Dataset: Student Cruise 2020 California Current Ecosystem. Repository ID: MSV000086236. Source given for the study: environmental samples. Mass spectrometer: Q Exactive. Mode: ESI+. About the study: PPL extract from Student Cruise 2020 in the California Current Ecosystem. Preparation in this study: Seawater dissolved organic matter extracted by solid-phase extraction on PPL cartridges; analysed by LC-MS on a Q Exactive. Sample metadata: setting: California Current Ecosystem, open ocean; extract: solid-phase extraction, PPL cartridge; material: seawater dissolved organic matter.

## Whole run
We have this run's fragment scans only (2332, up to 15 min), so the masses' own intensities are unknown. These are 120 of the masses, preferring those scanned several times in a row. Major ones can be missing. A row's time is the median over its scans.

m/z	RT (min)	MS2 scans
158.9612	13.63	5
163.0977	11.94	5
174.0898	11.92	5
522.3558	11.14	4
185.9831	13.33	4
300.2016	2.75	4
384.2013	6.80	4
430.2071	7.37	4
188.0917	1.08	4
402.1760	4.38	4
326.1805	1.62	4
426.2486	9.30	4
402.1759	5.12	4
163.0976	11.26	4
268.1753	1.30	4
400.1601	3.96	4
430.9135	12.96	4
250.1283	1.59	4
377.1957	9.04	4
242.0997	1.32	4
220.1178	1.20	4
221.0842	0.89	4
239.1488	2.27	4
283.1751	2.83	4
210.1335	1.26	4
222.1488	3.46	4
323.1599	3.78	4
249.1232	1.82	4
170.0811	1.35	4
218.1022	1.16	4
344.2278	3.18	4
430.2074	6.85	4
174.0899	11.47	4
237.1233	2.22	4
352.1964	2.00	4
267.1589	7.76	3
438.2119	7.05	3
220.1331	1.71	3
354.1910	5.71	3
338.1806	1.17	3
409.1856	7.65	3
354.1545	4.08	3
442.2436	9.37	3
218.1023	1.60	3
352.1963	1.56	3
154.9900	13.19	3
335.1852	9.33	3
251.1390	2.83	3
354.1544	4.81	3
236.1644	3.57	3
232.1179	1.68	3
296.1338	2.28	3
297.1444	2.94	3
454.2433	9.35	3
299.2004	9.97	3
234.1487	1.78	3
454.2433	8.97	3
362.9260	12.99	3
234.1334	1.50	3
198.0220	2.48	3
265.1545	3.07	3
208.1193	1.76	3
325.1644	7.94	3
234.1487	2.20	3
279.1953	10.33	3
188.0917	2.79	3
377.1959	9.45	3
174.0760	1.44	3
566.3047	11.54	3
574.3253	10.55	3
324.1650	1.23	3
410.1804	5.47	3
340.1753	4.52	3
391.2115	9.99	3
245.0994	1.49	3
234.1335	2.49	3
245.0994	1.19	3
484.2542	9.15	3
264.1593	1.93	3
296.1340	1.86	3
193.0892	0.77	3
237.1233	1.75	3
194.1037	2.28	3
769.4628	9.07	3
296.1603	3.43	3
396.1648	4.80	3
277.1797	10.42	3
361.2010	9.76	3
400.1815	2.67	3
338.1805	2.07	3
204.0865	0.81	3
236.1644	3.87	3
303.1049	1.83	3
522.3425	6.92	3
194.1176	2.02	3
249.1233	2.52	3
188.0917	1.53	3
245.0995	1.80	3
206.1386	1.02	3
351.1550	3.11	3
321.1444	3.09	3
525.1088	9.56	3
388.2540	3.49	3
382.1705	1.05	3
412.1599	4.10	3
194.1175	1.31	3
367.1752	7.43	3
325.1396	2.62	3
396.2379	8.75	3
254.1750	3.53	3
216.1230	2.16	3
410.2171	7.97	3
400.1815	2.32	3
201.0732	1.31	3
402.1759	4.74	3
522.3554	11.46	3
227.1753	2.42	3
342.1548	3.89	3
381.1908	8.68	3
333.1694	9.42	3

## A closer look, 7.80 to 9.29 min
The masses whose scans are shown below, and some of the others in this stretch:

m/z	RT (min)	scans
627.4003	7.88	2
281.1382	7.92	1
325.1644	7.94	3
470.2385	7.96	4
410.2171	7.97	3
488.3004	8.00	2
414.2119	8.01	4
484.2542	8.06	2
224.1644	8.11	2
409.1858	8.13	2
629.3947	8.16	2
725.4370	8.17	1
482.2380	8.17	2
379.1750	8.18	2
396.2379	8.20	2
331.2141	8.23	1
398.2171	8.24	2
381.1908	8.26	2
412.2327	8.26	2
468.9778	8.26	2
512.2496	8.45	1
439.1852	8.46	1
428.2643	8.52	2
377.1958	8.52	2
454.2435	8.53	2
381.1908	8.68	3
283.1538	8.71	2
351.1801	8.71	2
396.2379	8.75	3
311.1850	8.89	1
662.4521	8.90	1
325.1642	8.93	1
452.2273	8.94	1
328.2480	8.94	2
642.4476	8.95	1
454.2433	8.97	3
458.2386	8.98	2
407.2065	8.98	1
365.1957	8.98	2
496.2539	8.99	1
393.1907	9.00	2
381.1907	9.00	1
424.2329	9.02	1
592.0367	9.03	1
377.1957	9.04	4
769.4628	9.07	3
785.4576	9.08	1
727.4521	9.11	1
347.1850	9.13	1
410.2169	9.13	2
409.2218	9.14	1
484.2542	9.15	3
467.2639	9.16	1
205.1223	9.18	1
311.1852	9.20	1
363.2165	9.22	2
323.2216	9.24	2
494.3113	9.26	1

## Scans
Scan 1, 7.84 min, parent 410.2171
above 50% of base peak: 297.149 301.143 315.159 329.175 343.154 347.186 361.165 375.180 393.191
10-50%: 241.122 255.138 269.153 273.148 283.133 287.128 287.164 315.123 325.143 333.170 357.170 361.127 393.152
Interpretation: C21H32NO7+; most likely C21H28O7 as [M+NH4]+. No structure assigned.
Assigned peaks: 393.191 = C21H29O7+ (loss of NH3); 375.180 = C21H27O6+ (loss of H2O + NH3); 361.165 = C20H25O6+; 357.170 = C21H25O5+ (loss of 2 H2O + NH3); 347.186 = C20H27O5+ (loss of CH5NO2); 343.154 = C20H23O5+; 333.170 = C19H25O5+ (loss of C2H7NO2); 329.175 = C20H25O4+; 315.159 = C19H23O4+; 315.123 = C18H19O5+; 301.143 = C18H21O4+; 297.149 = C19H21O3+; 287.164 = C18H23O3+; 283.133 = C18H19O3+; 273.148 = C17H21O3+

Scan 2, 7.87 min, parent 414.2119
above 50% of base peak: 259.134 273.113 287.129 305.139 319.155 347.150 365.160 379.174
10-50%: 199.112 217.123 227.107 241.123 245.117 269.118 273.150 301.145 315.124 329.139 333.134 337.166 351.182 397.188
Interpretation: C20H32NO8+; most likely C20H28O8 as [M+NH4]+. No structure assigned.
Assigned peaks: 397.188 = C20H29O8+ (loss of NH3); 365.160 = C19H25O7+; 351.182 = C19H27O6+ (loss of CH5NO2); 347.150 = C19H23O6+; 337.166 = C18H25O6+ (loss of C2H7NO2); 333.134 = C18H21O6+; 329.139 = C19H21O5+; 319.155 = C18H23O5+; 315.124 = C18H19O5+; 305.139 = C17H21O5+; 301.145 = C18H21O4+; 287.129 = C17H19O4+; 273.150 = C17H21O3+; 269.118 = C17H17O3+; 227.107 = C15H15O2+; 217.123 = C14H17O2+; 199.112 = C14H15O+

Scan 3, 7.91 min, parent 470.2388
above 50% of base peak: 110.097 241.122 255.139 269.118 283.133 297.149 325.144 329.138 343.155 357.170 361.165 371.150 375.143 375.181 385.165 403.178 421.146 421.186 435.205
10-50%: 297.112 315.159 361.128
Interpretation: Ion formula C23H36NO9+; adduct and structure open.
Assigned peaks: 421.186 = C22H29O8+; 403.178 = C22H27O7+; 385.165 = C22H25O6+; 375.181 = C21H27O6+; 371.150 = C21H23O6+; 361.165 = C20H25O6+; 357.170 = C21H25O5+; 343.155 = C20H23O5+; 325.144 = C20H21O4+; 255.139 = C17H19O2+; 241.122 = C16H17O2+

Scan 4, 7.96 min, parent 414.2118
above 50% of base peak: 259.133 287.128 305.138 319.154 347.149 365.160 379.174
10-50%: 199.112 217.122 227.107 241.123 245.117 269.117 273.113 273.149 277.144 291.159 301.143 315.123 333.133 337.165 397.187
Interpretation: Ion formula C20H32NO8+; adduct and structure open.
Assigned peaks: 397.187 = C20H29O8+ (loss of NH3); 365.160 = C19H25O7+; 347.149 = C19H23O6+; 337.165 = C18H25O6+ (loss of C2H7NO2); 333.133 = C18H21O6+; 319.154 = C18H23O5+; 315.123 = C18H19O5+; 305.138 = C17H21O5+; 301.143 = C18H21O4+; 291.159 = C17H23O4+; 287.128 = C17H19O4+; 277.144 = C16H21O4+; 273.149 = C17H21O3+; 269.117 = C17H17O3+; 227.107 = C15H15O2+; 217.122 = C14H17O2+; 199.112 = C14H15O+

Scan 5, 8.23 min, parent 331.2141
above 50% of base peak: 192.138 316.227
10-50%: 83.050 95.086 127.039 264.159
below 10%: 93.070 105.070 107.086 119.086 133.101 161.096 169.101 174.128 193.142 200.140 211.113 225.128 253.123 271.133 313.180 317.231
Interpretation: Small ions: 174.128 C12H16N+, 127.039 C6H7O3+, 119.086 C9H11+, 95.086 C7H11+, 83.050 C5H7O+.

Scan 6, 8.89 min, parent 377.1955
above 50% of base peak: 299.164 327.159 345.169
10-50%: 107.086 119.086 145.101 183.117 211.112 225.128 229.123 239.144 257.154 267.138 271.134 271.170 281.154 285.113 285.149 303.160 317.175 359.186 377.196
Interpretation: C21H29O6+; most likely C21H28O6 as [M+H]+. No structure assigned.
Assigned peaks: 377.196 = C21H29O6+ (precursor); 359.186 = C21H27O5+ (loss of H2O); 327.159 = C20H23O4+; 317.175 = C19H25O4+ (loss of C2H4O2); 303.160 = C18H23O4+ (loss of C3H6O2); 285.149 = C18H21O3+ (loss of C3H8O3); 281.154 = C19H21O2+; 271.170 = C18H23O2+; 271.134 = C17H19O3+; 267.138 = C18H19O2+; 257.154 = C17H21O2+; 239.144 = C17H19O+; 229.123 = C15H17O2+; 225.128 = C16H17O+; 211.112 = C15H15O+; 183.117 = C14H15+; 145.101 = C11H13+; 119.086 = C9H11+; 107.086 = C8H11+

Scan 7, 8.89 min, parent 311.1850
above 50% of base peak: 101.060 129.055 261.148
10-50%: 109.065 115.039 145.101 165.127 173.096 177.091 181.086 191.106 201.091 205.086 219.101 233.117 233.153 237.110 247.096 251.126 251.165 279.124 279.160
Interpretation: C17H27O5+; most likely C17H26O5 as [M+H]+. No structure assigned.
Assigned peaks: 279.160 = C16H23O4+ (loss of CH4O); 261.148 = C16H21O3+; 251.165 = C15H23O3+ (loss of C2H4O2); 233.153 = C15H21O2+ (loss of C2H6O3); 233.117 = C14H17O3+; 191.106 = C12H15O2+; 181.086 = C10H13O3+; 177.091 = C11H13O2+; 165.127 = C11H17O+; 145.101 = C11H13+; 129.055 = C6H9O3+; 115.039 = C5H7O3+; 109.065 = C7H9O+; 101.060 = C5H9O2+

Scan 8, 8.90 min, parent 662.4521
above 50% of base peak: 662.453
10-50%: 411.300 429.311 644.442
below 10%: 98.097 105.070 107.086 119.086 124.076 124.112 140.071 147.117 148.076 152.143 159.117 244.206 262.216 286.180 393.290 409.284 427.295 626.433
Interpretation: Ion formula probably C40H60N3O5+.
Assigned peaks: 662.453 = C40H60N3O5+ (precursor); 644.442 = C40H58N3O4+ (loss of H2O); 626.433 = C40H56N3O3+ (loss of 2 H2O); 429.311 = C26H41N2O3+; 427.295 = C26H39N2O3+; 411.300 = C26H39N2O2+; 409.284 = C23H39NO5+•; 393.290 = C26H37N2O+; 286.180 = C18H24NO2+; 262.216 = C17H28NO+; 244.206 = C17H26N+; 159.117 = C12H15+; 152.143 = C10H18N+; 148.076 = C9H10NO+; 147.117 = C11H15+; 140.071 = C7H10NO2+; 124.112 = C8H14N+; 124.076 = C7H10NO+; 119.086 = C9H11+; 107.086 = C8H11+; 105.070 = C8H9+; 98.097 = C6H12N+

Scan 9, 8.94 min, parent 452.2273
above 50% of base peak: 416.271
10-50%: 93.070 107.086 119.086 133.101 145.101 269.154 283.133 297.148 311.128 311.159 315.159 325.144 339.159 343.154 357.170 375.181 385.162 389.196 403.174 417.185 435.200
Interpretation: C23H34NO8+; most likely C23H30O8 as [M+NH4]+. No structure assigned.
Assigned peaks: 389.196 = C22H29O6+ (loss of CH5NO2); 375.181 = C21H27O6+ (loss of C2H7NO2); 357.170 = C21H25O5+; 343.154 = C20H23O5+; 325.144 = C20H21O4+; 315.159 = C19H23O4+; 269.154 = C18H21O2+; 145.101 = C11H13+; 133.101 = C10H13+; 119.086 = C9H11+; 107.086 = C8H11+; 93.070 = C7H9+

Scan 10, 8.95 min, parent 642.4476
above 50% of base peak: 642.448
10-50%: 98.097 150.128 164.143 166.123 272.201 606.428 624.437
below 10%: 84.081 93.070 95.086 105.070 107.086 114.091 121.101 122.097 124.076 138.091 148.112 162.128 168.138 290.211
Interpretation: Ion formula probably C37H60N3O6+.
Assigned peaks: 642.448 = C37H60N3O6+ (precursor); 624.437 = C37H58N3O5+ (loss of H2O); 606.428 = C37H56N3O4+ (loss of 2 H2O); 290.211 = C18H28NO2+; 168.138 = C10H18NO+; 166.123 = C10H16NO+; 164.143 = C11H18N+; 162.128 = C11H16N+; 150.128 = C10H16N+; 148.112 = C10H14N+; 138.091 = C8H12NO+; 124.076 = C7H10NO+; 122.097 = C8H12N+; 121.101 = C9H13+; 114.091 = C6H12NO+; 107.086 = C8H11+; 105.070 = C8H9+; 98.097 = C6H12N+; 95.086 = C7H11+; 93.070 = C7H9+; 84.081 = C5H10N+

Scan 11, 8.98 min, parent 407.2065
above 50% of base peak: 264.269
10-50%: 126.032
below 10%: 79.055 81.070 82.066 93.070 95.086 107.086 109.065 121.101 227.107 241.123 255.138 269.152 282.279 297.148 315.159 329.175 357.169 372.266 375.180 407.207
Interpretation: C22H31O7+; most likely C22H30O7 as [M+H]+. No structure assigned. Some main peaks are unassigned, so the spectrum may be mixed.

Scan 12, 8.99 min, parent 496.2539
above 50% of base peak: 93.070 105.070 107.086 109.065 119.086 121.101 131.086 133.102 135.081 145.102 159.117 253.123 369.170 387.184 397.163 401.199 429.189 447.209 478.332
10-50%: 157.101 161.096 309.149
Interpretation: C25H38NO9+; most likely C25H34O9 as [M+NH4]+. No structure assigned.
Assigned peaks: 369.170 = C22H25O5+; 253.123 = C17H17O2+; 161.096 = C11H13O+; 159.117 = C12H15+; 157.101 = C12H13+; 145.102 = C11H13+; 135.081 = C9H11O+; 133.102 = C10H13+; 131.086 = C10H11+; 121.101 = C9H13+; 119.086 = C9H11+; 109.065 = C7H9O+; 107.086 = C8H11+; 105.070 = C8H9+; 93.070 = C7H9+

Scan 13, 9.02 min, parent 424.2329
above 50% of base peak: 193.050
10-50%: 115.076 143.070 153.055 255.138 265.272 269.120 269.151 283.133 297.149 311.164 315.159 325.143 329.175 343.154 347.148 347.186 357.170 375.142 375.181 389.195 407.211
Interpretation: Elutes with scan 11, and together they fit one molecule, C22H30O7, as [M+H]+ there and [M+NH4]+ here. The ion is then C22H34NO7+.
Assigned peaks: 375.181 = C21H27O6+; 357.170 = C21H25O5+; 347.186 = C20H27O5+ (loss of C2H7NO2); 329.175 = C20H25O4+; 325.143 = C20H21O4+; 315.159 = C19H23O4+; 311.164 = C20H23O3+; 297.149 = C19H21O3+; 193.050 = C10H9O4+; 153.055 = C8H9O3+; 143.070 = C7H11O3+; 115.076 = C6H11O2+

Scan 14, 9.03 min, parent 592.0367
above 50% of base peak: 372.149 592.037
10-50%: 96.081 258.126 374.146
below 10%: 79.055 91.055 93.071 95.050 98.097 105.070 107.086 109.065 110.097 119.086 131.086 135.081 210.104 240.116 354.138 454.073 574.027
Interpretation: Small ions: 135.081 C9H11O+, 131.086 C10H11+, 119.086 C9H11+, 110.097 C7H12N+, 107.086 C8H11+, 105.070 C8H9+, 98.097 C6H12N+, 96.081 C6H10N+, 95.050 C6H7O+, 93.071 C7H9+, 91.055 C7H7+, 79.055 C6H7+.

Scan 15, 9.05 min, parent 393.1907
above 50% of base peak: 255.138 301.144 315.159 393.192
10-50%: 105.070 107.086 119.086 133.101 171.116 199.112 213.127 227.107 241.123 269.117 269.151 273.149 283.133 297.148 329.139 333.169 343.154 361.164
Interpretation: C21H29O7+; most likely C21H28O7 as [M+H]+. No structure assigned.
Assigned peaks: 393.192 = C21H29O7+ (precursor); 361.164 = C20H25O6+ (loss of CH4O); 343.154 = C20H23O5+; 329.139 = C19H21O5+; 315.159 = C19H23O4+ (loss of C2H6O3); 301.144 = C18H21O4+ (loss of C3H8O3); 297.148 = C19H21O3+; 283.133 = C18H19O3+; 273.149 = C17H21O3+; 255.138 = C17H19O2+; 241.123 = C16H17O2+; 227.107 = C15H15O2+; 213.127 = C15H17O+; 199.112 = C14H15O+; 133.101 = C10H13+; 119.086 = C9H11+; 107.086 = C8H11+; 105.070 = C8H9+

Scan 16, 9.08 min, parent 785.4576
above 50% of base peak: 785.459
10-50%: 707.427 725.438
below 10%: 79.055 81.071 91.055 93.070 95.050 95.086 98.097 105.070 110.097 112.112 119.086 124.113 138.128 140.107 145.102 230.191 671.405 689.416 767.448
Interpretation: Losses from the precursor: H2O to 767.448, C2H4O2 to 725.438. Small ions: 145.102 C11H13+, 140.107 C8H14NO+, 138.128 C9H16N+, 124.113 C8H14N+, 119.086 C9H11+, 112.112 C7H14N+, 110.097 C7H12N+, 105.070 C8H9+, 98.097 C6H12N+, 95.086 C7H11+, 95.050 C6H7O+, 93.070 C7H9+, 91.055 C7H7+, 81.071 C6H9+.

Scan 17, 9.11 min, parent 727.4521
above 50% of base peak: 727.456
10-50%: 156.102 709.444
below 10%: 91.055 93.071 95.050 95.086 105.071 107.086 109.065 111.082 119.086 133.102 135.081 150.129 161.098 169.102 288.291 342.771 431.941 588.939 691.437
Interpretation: Ion formula probably C41H63N2O9+.
Assigned peaks: 727.456 = C41H63N2O9+ (precursor); 709.444 = C41H61N2O8+ (loss of H2O); 288.291 = C17H38NO2+; 169.102 = C13H13+; 161.098 = C11H13O+; 156.102 = C8H14NO2+; 150.129 = C10H16N+; 135.081 = C9H11O+; 133.102 = C10H13+; 119.086 = C9H11+; 109.065 = C7H9O+; 107.086 = C8H11+; 105.071 = C8H9+; 95.086 = C7H11+; 95.050 = C6H7O+; 93.071 = C7H9+; 91.055 = C7H7+

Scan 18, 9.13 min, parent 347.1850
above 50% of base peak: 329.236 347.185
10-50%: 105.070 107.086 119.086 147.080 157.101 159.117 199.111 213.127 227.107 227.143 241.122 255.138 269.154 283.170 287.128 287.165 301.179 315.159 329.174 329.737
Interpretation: Ion formula C20H27O5+; adduct and structure open.
Assigned peaks: 347.185 = C20H27O5+ (precursor); 329.174 = C20H25O4+ (loss of H2O); 315.159 = C19H23O4+ (loss of CH4O); 287.165 = C18H23O3+ (loss of C2H4O2); 287.128 = C17H19O4+ (loss of C3H8O); 283.170 = C19H23O2+ (loss of CH2O2 + H2O); 269.154 = C18H21O2+ (loss of C2H6O3); 255.138 = C17H19O2+ (loss of C3H8O3); 227.143 = C16H19O+; 227.107 = C15H15O2+; 213.127 = C15H17O+; 199.111 = C14H15O+; 159.117 = C12H15+; 157.101 = C12H13+; 147.080 = C10H11O+; 119.086 = C9H11+; 107.086 = C8H11+; 105.070 = C8H9+

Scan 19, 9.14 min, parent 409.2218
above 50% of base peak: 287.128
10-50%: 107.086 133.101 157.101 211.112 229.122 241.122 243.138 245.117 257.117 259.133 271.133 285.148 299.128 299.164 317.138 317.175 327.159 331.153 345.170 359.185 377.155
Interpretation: C22H33O7+; most likely C22H32O7 as [M+H]+. No structure assigned.
Assigned peaks: 359.185 = C21H27O5+; 345.170 = C20H25O5+; 327.159 = C20H23O4+; 317.175 = C19H25O4+ (loss of C3H8O3); 299.164 = C19H23O3+; 259.133 = C16H19O3+; 243.138 = C16H19O2+; 229.122 = C15H17O2+; 211.112 = C15H15O+; 157.101 = C12H13+; 133.101 = C10H13+; 107.086 = C8H11+

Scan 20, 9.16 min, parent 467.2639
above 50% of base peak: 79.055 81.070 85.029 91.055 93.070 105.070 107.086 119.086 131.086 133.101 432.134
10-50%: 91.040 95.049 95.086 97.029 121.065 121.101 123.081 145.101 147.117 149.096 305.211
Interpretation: Probably MGMG 16:4, C25H40O9, as [M+H-H2O]+.
Assigned peaks: 305.211 = C19H29O3+; 149.096 = C10H13O+; 147.117 = C11H15+; 145.101 = C11H13+; 133.101 = C10H13+; 131.086 = C10H11+; 123.081 = C8H11O+; 121.101 = C9H13+; 121.065 = C8H9O+; 119.086 = C9H11+; 107.086 = C8H11+; 105.070 = C8H9+; 97.029 = C5H5O2+; 95.086 = C7H11+; 95.049 = C6H7O+; 93.070 = C7H9+; 91.055 = C7H7+; 91.040 = C3H7O3+; 85.029 = C4H5O2+; 81.070 = C6H9+; 79.055 = C6H7+

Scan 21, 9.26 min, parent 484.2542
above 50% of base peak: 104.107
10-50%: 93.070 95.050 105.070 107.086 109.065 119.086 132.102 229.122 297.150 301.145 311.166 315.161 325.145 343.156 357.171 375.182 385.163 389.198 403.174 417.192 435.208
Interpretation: Ion formula C24H38NO9+; adduct and structure open.
Assigned peaks: 417.192 = C23H29O7+; 389.198 = C22H29O6+; 375.182 = C21H27O6+; 357.171 = C21H25O5+; 119.086 = C9H11+; 109.065 = C7H9O+; 107.086 = C8H11+; 105.070 = C8H9+; 95.050 = C6H7O+; 93.070 = C7H9+

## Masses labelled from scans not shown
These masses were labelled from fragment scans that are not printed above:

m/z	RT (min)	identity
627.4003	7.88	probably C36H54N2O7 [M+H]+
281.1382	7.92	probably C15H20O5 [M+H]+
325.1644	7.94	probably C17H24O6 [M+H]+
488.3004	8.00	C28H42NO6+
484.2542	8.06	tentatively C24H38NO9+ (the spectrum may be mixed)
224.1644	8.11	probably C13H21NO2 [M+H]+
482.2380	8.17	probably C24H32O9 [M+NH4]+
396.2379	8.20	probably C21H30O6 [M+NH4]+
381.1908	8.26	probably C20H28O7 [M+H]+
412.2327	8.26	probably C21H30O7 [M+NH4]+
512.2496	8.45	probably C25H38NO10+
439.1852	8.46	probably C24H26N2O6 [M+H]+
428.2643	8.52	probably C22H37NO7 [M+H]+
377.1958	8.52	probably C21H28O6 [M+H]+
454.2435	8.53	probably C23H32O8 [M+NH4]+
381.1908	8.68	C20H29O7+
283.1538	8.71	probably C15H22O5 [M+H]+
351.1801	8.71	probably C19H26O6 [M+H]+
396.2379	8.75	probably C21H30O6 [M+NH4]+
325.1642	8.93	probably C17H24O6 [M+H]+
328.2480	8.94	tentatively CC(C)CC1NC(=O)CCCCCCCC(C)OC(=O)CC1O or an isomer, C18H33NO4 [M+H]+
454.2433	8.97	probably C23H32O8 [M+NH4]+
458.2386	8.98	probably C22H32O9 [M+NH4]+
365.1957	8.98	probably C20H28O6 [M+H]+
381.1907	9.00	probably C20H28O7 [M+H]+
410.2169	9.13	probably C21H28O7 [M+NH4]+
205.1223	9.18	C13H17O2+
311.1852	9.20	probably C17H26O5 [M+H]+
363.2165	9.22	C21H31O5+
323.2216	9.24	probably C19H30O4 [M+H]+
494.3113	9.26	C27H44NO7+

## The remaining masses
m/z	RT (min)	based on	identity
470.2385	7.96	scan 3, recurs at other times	C23H36NO9+ (perhaps background, or a peak's tail)
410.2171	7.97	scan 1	probably C21H28O7 [M+NH4]+
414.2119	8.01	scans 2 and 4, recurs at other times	probably C20H28O8 [M+NH4]+ (perhaps background, or a peak's tail)
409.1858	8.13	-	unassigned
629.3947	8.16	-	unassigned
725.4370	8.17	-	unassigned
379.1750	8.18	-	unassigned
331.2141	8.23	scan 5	unassigned
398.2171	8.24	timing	probably [M+NH4]+ of the molecule that gives 381.1908 (C20H28O7)
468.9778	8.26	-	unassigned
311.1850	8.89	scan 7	probably C17H26O5 [M+H]+
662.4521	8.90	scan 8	tentatively C40H60N3O5+
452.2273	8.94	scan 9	probably C23H30O8 [M+NH4]+
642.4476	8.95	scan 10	tentatively C37H60N3O6+
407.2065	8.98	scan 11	probably C22H30O7 [M+H]+ (the spectrum may be mixed)
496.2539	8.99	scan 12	probably C25H34O9 [M+NH4]+
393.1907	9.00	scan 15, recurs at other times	probably C21H28O7 [M+H]+ (perhaps background, or a peak's tail)
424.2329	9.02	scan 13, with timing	probably [M+NH4]+ of the molecule that gives 407.2065 (C22H30O7)
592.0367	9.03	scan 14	unassigned
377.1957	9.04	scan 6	probably C21H28O6 [M+H]+
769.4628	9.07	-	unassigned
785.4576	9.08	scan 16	unassigned
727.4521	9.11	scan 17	tentatively C41H63N2O9+
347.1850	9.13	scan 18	C20H27O5+
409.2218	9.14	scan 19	probably C22H32O7 [M+H]+
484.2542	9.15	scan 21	C24H38NO9+
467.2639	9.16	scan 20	likely MGMG 16:4, C25H40O9 [M+H-H2O]+

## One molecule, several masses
- At 8.26 min, 2 masses probably come from one molecule, C20H28O7: 381.1908 [M+H]+ and 398.2171 [M+NH4]+.
- At 8.98 min, 2 masses probably come from one molecule, C22H30O7: 407.2065 [M+H]+ and 424.2329 [M+NH4]+.